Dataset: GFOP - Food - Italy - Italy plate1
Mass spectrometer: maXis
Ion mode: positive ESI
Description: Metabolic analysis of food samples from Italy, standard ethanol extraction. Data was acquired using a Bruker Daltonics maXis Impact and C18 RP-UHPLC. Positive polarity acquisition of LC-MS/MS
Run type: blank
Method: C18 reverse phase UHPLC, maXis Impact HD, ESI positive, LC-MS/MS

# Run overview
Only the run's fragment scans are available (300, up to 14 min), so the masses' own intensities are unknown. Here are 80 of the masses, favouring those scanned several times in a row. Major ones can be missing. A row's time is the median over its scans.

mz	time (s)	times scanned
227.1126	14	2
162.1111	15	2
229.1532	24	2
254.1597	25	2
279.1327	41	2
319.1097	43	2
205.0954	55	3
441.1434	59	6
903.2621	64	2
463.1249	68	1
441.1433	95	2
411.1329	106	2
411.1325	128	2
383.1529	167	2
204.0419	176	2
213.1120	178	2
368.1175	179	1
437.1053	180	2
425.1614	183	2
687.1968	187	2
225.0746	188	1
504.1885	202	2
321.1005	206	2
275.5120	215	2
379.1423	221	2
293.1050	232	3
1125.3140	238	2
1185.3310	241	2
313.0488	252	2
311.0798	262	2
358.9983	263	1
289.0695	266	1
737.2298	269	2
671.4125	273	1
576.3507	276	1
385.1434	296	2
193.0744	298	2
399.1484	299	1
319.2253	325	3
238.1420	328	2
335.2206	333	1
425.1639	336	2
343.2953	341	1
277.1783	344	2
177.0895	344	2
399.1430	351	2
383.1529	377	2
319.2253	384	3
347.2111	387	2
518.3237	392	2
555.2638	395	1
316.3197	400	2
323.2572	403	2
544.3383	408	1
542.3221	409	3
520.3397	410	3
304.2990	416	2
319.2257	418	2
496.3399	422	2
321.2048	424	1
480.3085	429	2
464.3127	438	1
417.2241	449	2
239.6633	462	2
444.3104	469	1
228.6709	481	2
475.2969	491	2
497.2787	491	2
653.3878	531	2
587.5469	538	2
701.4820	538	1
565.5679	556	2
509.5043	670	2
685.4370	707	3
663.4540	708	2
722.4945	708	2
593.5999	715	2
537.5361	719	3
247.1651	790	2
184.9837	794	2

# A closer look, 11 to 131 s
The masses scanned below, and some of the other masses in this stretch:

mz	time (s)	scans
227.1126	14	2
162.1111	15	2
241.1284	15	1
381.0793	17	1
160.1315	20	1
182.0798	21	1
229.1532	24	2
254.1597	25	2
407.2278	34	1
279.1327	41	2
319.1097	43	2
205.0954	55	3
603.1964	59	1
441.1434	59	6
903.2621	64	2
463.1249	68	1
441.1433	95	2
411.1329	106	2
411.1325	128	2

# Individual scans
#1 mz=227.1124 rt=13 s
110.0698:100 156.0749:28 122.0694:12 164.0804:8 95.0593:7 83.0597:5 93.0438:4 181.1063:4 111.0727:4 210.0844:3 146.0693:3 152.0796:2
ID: Level 2: Carnosine | C9H14N4O3 | [M+H]+ | NCCC(O)=NC(Cc1cnc[nH]1)C(=O)O.
Peak formulas, by exact mass:
m/z 83.0597 C4H7N2+ (piece *Cc1cnc[nH]1)
m/z 93.0438 C5H5N2+
m/z 95.0593 C5H7N2+
m/z 110.0698 C5H8N3+ histidine immonium
m/z 122.0694 C6H8N3+
m/z 152.0796 C7H10N3O+ loss of C2H5NO2
m/z 156.0749 C6H10N3O2+ loss of C3H5NO
m/z 164.0804 C8H10N3O+ loss of CH5NO2
m/z 181.1063 C8H13N4O+ loss of CH2O2
m/z 210.0844 C9H12N3O3+ loss of NH3

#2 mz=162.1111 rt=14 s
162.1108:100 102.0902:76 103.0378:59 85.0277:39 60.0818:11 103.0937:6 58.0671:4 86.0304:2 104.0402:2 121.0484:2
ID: The ion is C7H16NO3+. (p = 1.00).
Peak formulas, by exact mass:
m/z 60.0818 C3H10N+
m/z 85.0277 C4H5O2+
m/z 102.0902 C5H12NO+ loss of C2H4O2
m/z 103.0378 C4H7O3+ loss of C3H9N
m/z 162.1108 precursor

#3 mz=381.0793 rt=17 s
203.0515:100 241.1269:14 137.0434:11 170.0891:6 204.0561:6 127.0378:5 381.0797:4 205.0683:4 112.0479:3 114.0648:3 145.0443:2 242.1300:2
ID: Tentative formulas, best first: C12H22NaO10S+, score 0.22; C14H19N2NaO7P+, score 0.12.

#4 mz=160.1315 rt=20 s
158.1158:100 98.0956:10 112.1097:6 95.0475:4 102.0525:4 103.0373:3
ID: The ion is C8H18NO2+. Much of the strong signal is not assigned to this ion.

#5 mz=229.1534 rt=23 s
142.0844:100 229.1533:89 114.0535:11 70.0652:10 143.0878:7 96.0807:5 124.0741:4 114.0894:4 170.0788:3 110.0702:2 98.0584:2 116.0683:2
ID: [M]+ of C11H21N2O3; best candidate, uncertain: Tmap, CC(C(=O)N1CCCC1C(=O)[O-])[N+](C)(C)C. (p = 0.69).
Candidates, with the chance of each:
Tmap, CC(C(=O)N1CCCC1C(=O)[O-])[N+](C)(C)C as [M]+: 0.69
C[N+](C)(C)CCC(=O)N1CCCC1C(=O)O as [M]+ (in silico): 0.03
none of these: 0.28
Peak formulas, by exact mass:
m/z 70.0652 C4H8N+
m/z 96.0807 C6H10N+
m/z 114.0535 C5H8NO2+
m/z 124.0741 C7H10NO+
m/z 142.0844 C7H12NO2+ loss of C4H9NO
m/z 229.1533 precursor

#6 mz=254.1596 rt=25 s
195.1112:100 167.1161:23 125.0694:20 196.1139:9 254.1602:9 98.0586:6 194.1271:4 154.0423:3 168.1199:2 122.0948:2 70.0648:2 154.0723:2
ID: Tentatively Verpacamide A, NC(N)=NCCCC1NC(=O)C2CCCN2C1=O or a related isomer (C11H19N5O2, [M+H]+). (p = 0.58).
Peak formulas, by exact mass:
m/z 98.0586 C5H8NO+
m/z 125.0694 C6H9N2O+
m/z 167.1161 C9H15N2O+ loss of C2H5N3O
m/z 194.1271 C10H16N3O+ loss of CH4N2O
m/z 195.1112 C10H15N2O2+ loss of CH5N3
m/z 254.1602 precursor

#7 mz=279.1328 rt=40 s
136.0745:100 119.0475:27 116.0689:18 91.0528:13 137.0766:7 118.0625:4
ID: tyrosyl-proline, NC(Cc1ccc(O)cc1)C(=O)N1CCCC1C(=O)O or a close isomer (C14H18N2O4, [M+H]+). (p = 0.95).
Peak formulas, by exact mass:
m/z 91.0528 C7H7+
m/z 116.0689 C5H10NO2+
m/z 118.0625 C8H8N+
m/z 119.0475 C8H7O+
m/z 136.0745 C8H10NO+

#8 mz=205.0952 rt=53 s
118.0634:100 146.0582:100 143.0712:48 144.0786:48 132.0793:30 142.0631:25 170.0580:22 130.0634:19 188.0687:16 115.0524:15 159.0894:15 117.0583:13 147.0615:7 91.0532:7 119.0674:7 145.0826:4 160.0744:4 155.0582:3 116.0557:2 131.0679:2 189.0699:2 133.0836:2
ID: Level 2: Tryptophan | C11H12N2O2 | [M+H]+ | c1(CC(N)C(=O)O)c[nH]c2ccccc12.
Peak formulas, by exact mass:
m/z 91.0532 C7H7+
m/z 115.0524 C9H7+ loss of C2H6N2O2
m/z 118.0634 C8H8N+ (piece *c1c[nH]c2ccccc12)
m/z 130.0634 C9H8N+ indolylmethyl (quinolinium)
m/z 132.0793 C9H10N+ (piece *Cc1c[nH]c2ccccc12)
m/z 142.0631 C10H8N+ loss of CH5NO2
m/z 144.0786 C10H10N+ loss of CH3NO2
m/z 146.0582 C9H8NO+ loss of C2H5NO
m/z 159.0894 C10H11N2+ tryptophan immonium
m/z 170.0580 C11H8NO+ loss of H2O + NH3
m/z 188.0687 C11H10NO2+ loss of NH3

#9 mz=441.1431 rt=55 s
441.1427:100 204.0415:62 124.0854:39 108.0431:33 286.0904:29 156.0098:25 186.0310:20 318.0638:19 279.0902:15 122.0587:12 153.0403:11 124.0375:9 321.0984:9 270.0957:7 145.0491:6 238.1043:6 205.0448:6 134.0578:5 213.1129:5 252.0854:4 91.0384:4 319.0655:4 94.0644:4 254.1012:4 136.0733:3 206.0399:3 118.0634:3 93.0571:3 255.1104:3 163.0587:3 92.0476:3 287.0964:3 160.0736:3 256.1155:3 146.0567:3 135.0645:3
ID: Likely Cc1cc(C)nc(NS(=O)(=O)c2ccc(NC3OC(CO)C(O)C(O)C3O)cc2)n1 (C18H24N4O7S, [M+H]+). (p = 0.75).
Candidates for C18H24N4O7S [M+H]+, with the chance of each:
Cc1cc(C)nc(NS(=O)(=O)c2ccc(NC3OC(CO)C(O)C(O)C3O)cc2)n1: 0.75
none of these: 0.25
Peak formulas, by exact mass:
m/z 91.0384 C3H7O3+
m/z 92.0476 C6H6N+
m/z 94.0644 C6H8N+
m/z 108.0431 C6H6NO+
m/z 118.0634 C8H8N+
m/z 122.0587 C7H8NO+
m/z 124.0375 C6H6NO2+
m/z 124.0854 C6H10N3+ (piece *Nc1nc(C)cc(C)n1)
m/z 134.0578 C8H8NO+
m/z 136.0733 C8H10NO+
m/z 153.0403 C5H5N4O2+
m/z 156.0098 C6H6NO2S+
m/z 160.0736 C10H10NO+
m/z 206.0399 C5H8N3O6+
m/z 238.1043 C12H16NO4+
m/z 441.1427 precursor

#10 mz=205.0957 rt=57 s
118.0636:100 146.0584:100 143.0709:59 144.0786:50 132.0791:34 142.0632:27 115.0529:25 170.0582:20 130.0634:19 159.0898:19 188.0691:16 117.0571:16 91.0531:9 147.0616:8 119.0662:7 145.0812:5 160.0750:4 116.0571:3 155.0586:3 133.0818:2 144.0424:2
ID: [M+H]+ of Tryptophan (C11H12N2O2); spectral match. NC(Cc1c[nH]c2ccccc12)C(=O)O.
Peak formulas, by exact mass:
m/z 91.0531 C7H7+
m/z 115.0529 C9H7+ loss of C2H6N2O2
m/z 118.0636 C8H8N+ (piece *c1c[nH]c2ccccc12)
m/z 130.0634 C9H8N+ indolylmethyl (quinolinium)
m/z 132.0791 C9H10N+ (piece *Cc1c[nH]c2ccccc12)
m/z 142.0632 C10H8N+ loss of CH5NO2
m/z 144.0786 C10H10N+ loss of CH3NO2
m/z 146.0584 C9H8NO+ loss of C2H5NO
m/z 159.0898 C10H11N2+ tryptophan immonium
m/z 170.0582 C11H8NO+ loss of H2O + NH3
m/z 188.0691 C11H10NO2+ loss of NH3

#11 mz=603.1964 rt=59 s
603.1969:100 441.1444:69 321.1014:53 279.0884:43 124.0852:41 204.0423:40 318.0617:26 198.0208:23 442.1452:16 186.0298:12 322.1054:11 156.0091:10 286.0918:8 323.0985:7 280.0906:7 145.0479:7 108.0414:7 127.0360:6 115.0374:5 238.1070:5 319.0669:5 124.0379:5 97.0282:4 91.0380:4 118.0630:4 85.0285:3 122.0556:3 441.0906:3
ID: Tentatively Cc1cc(C)nc(NS(=O)(=O)c2ccc(NC3OC(CO)C(OC4OC(CO)C(O)C(O)C4O)C(O)C3O)cc2)n1 or a related isomer (C24H34N4O12S, [M+H]+). (p = 0.63). Class: Benzene and substituted derivatives.
Peak formulas, by exact mass:
m/z 85.0285 C4H5O2+
m/z 91.0380 C3H7O3+
m/z 97.0282 C5H5O2+
m/z 115.0374 C5H7O3+
m/z 118.0630 C8H8N+
m/z 124.0379 C6H6NO2+
m/z 124.0852 C6H10N3+
m/z 156.0091 C6H6NO2S+
m/z 279.0884 C12H15N4O2S+
m/z 603.1969 precursor

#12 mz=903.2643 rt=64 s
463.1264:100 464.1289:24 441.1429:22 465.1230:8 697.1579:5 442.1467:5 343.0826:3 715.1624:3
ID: [2M+Na]+ of C18H24N4O7S; best candidate, uncertain: Cc1cc(C)nc(NS(=O)(=O)c2ccc(NC3OC(CO)C(O)C(O)C3O)cc2)n1. Another ion of the same compound would help confirm this. (p = 0.69)

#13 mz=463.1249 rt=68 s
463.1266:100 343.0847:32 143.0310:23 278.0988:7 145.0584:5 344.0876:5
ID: Comes out with scan 12, and together they fit one molecule, C18H24N4O7S, as [2M+Na]+ there and [M+Na]+ here. Likely Cc1cc(C)nc(NS(=O)(=O)c2ccc(NC3OC(CO)C(O)C(O)C3O)cc2)n1 (C18H24N4O7S, [M+Na]+). Another ion of the same compound would help confirm this. (p = 0.71)

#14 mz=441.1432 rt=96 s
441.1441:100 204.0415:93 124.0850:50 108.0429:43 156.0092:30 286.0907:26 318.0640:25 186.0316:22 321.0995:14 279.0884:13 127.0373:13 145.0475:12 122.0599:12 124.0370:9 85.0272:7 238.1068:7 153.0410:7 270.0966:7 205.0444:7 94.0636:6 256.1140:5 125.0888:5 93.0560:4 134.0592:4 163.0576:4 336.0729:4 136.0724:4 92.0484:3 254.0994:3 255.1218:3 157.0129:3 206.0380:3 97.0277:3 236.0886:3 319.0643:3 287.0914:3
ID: Likely Cc1cc(C)nc(NS(=O)(=O)c2ccc(NC3OC(CO)C(O)C(O)C3O)cc2)n1 (C18H24N4O7S, [M+H]+). (p = 0.75).
Candidates for C18H24N4O7S [M+H]+, with the chance of each:
Cc1cc(C)nc(NS(=O)(=O)c2ccc(NC3OC(CO)C(O)C(O)C3O)cc2)n1: 0.75
none of these: 0.25
Peak formulas, by exact mass:
m/z 85.0272 C4H5O2+
m/z 94.0636 C6H8N+
m/z 108.0429 C6H6NO+
m/z 122.0599 C7H8NO+
m/z 124.0370 C6H6NO2+
m/z 124.0850 C6H10N3+ (piece *Nc1nc(C)cc(C)n1)
m/z 127.0373 C6H7O3+
m/z 134.0592 C8H8NO+
m/z 145.0475 C6H9O4+
m/z 156.0092 C6H6NO2S+
m/z 279.0884 C12H15N4O2S+ (piece *Nc1ccc(S(=O)(=O)Nc2nc(C)cc(C)n2)cc1)
m/z 441.1441 precursor

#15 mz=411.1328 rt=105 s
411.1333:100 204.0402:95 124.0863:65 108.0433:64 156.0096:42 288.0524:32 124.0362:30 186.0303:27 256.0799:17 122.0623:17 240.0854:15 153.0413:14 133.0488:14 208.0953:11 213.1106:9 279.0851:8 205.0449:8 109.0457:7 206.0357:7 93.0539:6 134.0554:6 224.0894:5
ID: Ion C17H23N4O6S+, likely [M+H]+ of C17H22N4O6S; structure open. (p = 0.90).
Candidates for C17H22N4O6S [M+H]+, with the chance of each:
Cc1cc(C)nc(NS(=O)(=O)c2ccc(NC3OCC(O)C(O)C3O)cc2)n1 (in silico): 0.16
Cc1cc(C)nc(NS(=O)(=O)c2ccc(NC3OC(CO)C(O)C3O)cc2)n1 (in silico): 0.04
none of these: 0.80
Peak formulas, by exact mass:
m/z 93.0539 C3H9O3+
m/z 108.0433 C6H6NO+
m/z 122.0623 C4H12NOS+
m/z 124.0863 C6H10N3+
m/z 134.0554 C3H8N3O3+
m/z 156.0096 C6H6NO2S+
m/z 206.0357 C9H8N3OS+
m/z 208.0953 C11H14NO3+
m/z 224.0894 C11H14NO4+
m/z 288.0524 C11H14NO6S+
m/z 411.1333 precursor

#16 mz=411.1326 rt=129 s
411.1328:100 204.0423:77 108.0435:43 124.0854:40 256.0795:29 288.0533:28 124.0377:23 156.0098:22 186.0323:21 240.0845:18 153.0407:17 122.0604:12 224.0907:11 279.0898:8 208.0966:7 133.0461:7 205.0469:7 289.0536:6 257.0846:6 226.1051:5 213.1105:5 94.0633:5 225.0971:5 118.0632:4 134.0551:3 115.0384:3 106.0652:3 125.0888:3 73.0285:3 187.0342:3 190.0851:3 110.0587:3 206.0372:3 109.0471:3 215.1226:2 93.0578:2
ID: Ion C17H23N4O6S+, likely [M+H]+ of C17H22N4O6S; structure open. (p = 0.90).
Candidates for C17H22N4O6S [M+H]+, with the chance of each:
Cc1cc(C)nc(NS(=O)(=O)c2ccc(NC3OCC(O)C(O)C3O)cc2)n1 (in silico): 0.16
Cc1cc(C)nc(NS(=O)(=O)c2ccc(NC3OC(CO)C(O)C3O)cc2)n1 (in silico): 0.04
none of these: 0.80
Peak formulas, by exact mass:
m/z 94.0633 C6H8N+
m/z 106.0652 C7H8N+
m/z 108.0435 C6H6NO+
m/z 115.0384 C5H7O3+
m/z 118.0632 C8H8N+
m/z 124.0377 C6H6NO2+
m/z 124.0854 C6H10N3+
m/z 134.0551 C3H8N3O3+
m/z 156.0098 C6H6NO2S+
m/z 226.1051 C11H16NO4+
m/z 240.0845 C11H14NO5+
m/z 256.0795 C11H14NO6+
m/z 279.0898 C12H15N4O2S+
m/z 289.0536 C12H9N4O5+
m/z 411.1328 precursor

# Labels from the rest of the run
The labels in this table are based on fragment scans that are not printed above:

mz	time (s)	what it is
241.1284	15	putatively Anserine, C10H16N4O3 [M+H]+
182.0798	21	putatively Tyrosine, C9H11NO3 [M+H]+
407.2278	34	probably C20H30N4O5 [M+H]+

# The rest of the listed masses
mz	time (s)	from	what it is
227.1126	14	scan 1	putatively Carnosine, C9H14N4O3 [M+H]+
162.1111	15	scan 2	C7H16NO3+
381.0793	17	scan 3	not assigned
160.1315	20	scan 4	probably C8H18NO2+ (the spectrum may be mixed)
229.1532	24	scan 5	tentatively Tmap, C11H21N2O3 [M]+
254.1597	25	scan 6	tentatively Verpacamide A or an isomer, C11H19N5O2 [M+H]+
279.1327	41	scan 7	tyrosyl-proline or an isomer, C14H18N2O4 [M+H]+
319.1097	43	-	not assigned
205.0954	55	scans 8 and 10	putatively Tryptophan, C11H12N2O2 [M+H]+
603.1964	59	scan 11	tentatively Cc1cc(C)nc(NS(=O)(=O)c2ccc(NC3OC(CO)C(OC4OC(CO)C(O)C(O)C4O)C(O)C3O)cc2)n1 or an isomer, C24H34N4O12S [M+H]+
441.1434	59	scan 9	likely Cc1cc(C)nc(NS(=O)(=O)c2ccc(NC3OC(CO)C(O)C(O)C3O)cc2)n1, C18H24N4O7S [M+H]+
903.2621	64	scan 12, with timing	probably [2M+Na]+ of the molecule that gives 463.1249 (C18H24N4O7S)
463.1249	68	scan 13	likely Cc1cc(C)nc(NS(=O)(=O)c2ccc(NC3OC(CO)C(O)C(O)C3O)cc2)n1, C18H24N4O7S [M+Na]+
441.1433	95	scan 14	likely Cc1cc(C)nc(NS(=O)(=O)c2ccc(NC3OC(CO)C(O)C(O)C3O)cc2)n1, C18H24N4O7S [M+H]+
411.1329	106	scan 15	probably C17H22N4O6S [M+H]+
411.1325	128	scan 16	probably C17H22N4O6S [M+H]+

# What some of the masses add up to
- At 68 s, 2 masses probably come from one molecule, likely Cc1cc(C)nc(NS(=O)(=O)c2ccc(NC3OC(CO)C(O)C(O)C3O)cc2)n1 (C18H24N4O7S): 463.1249 [M+Na]+ and 903.2621 [2M+Na]+.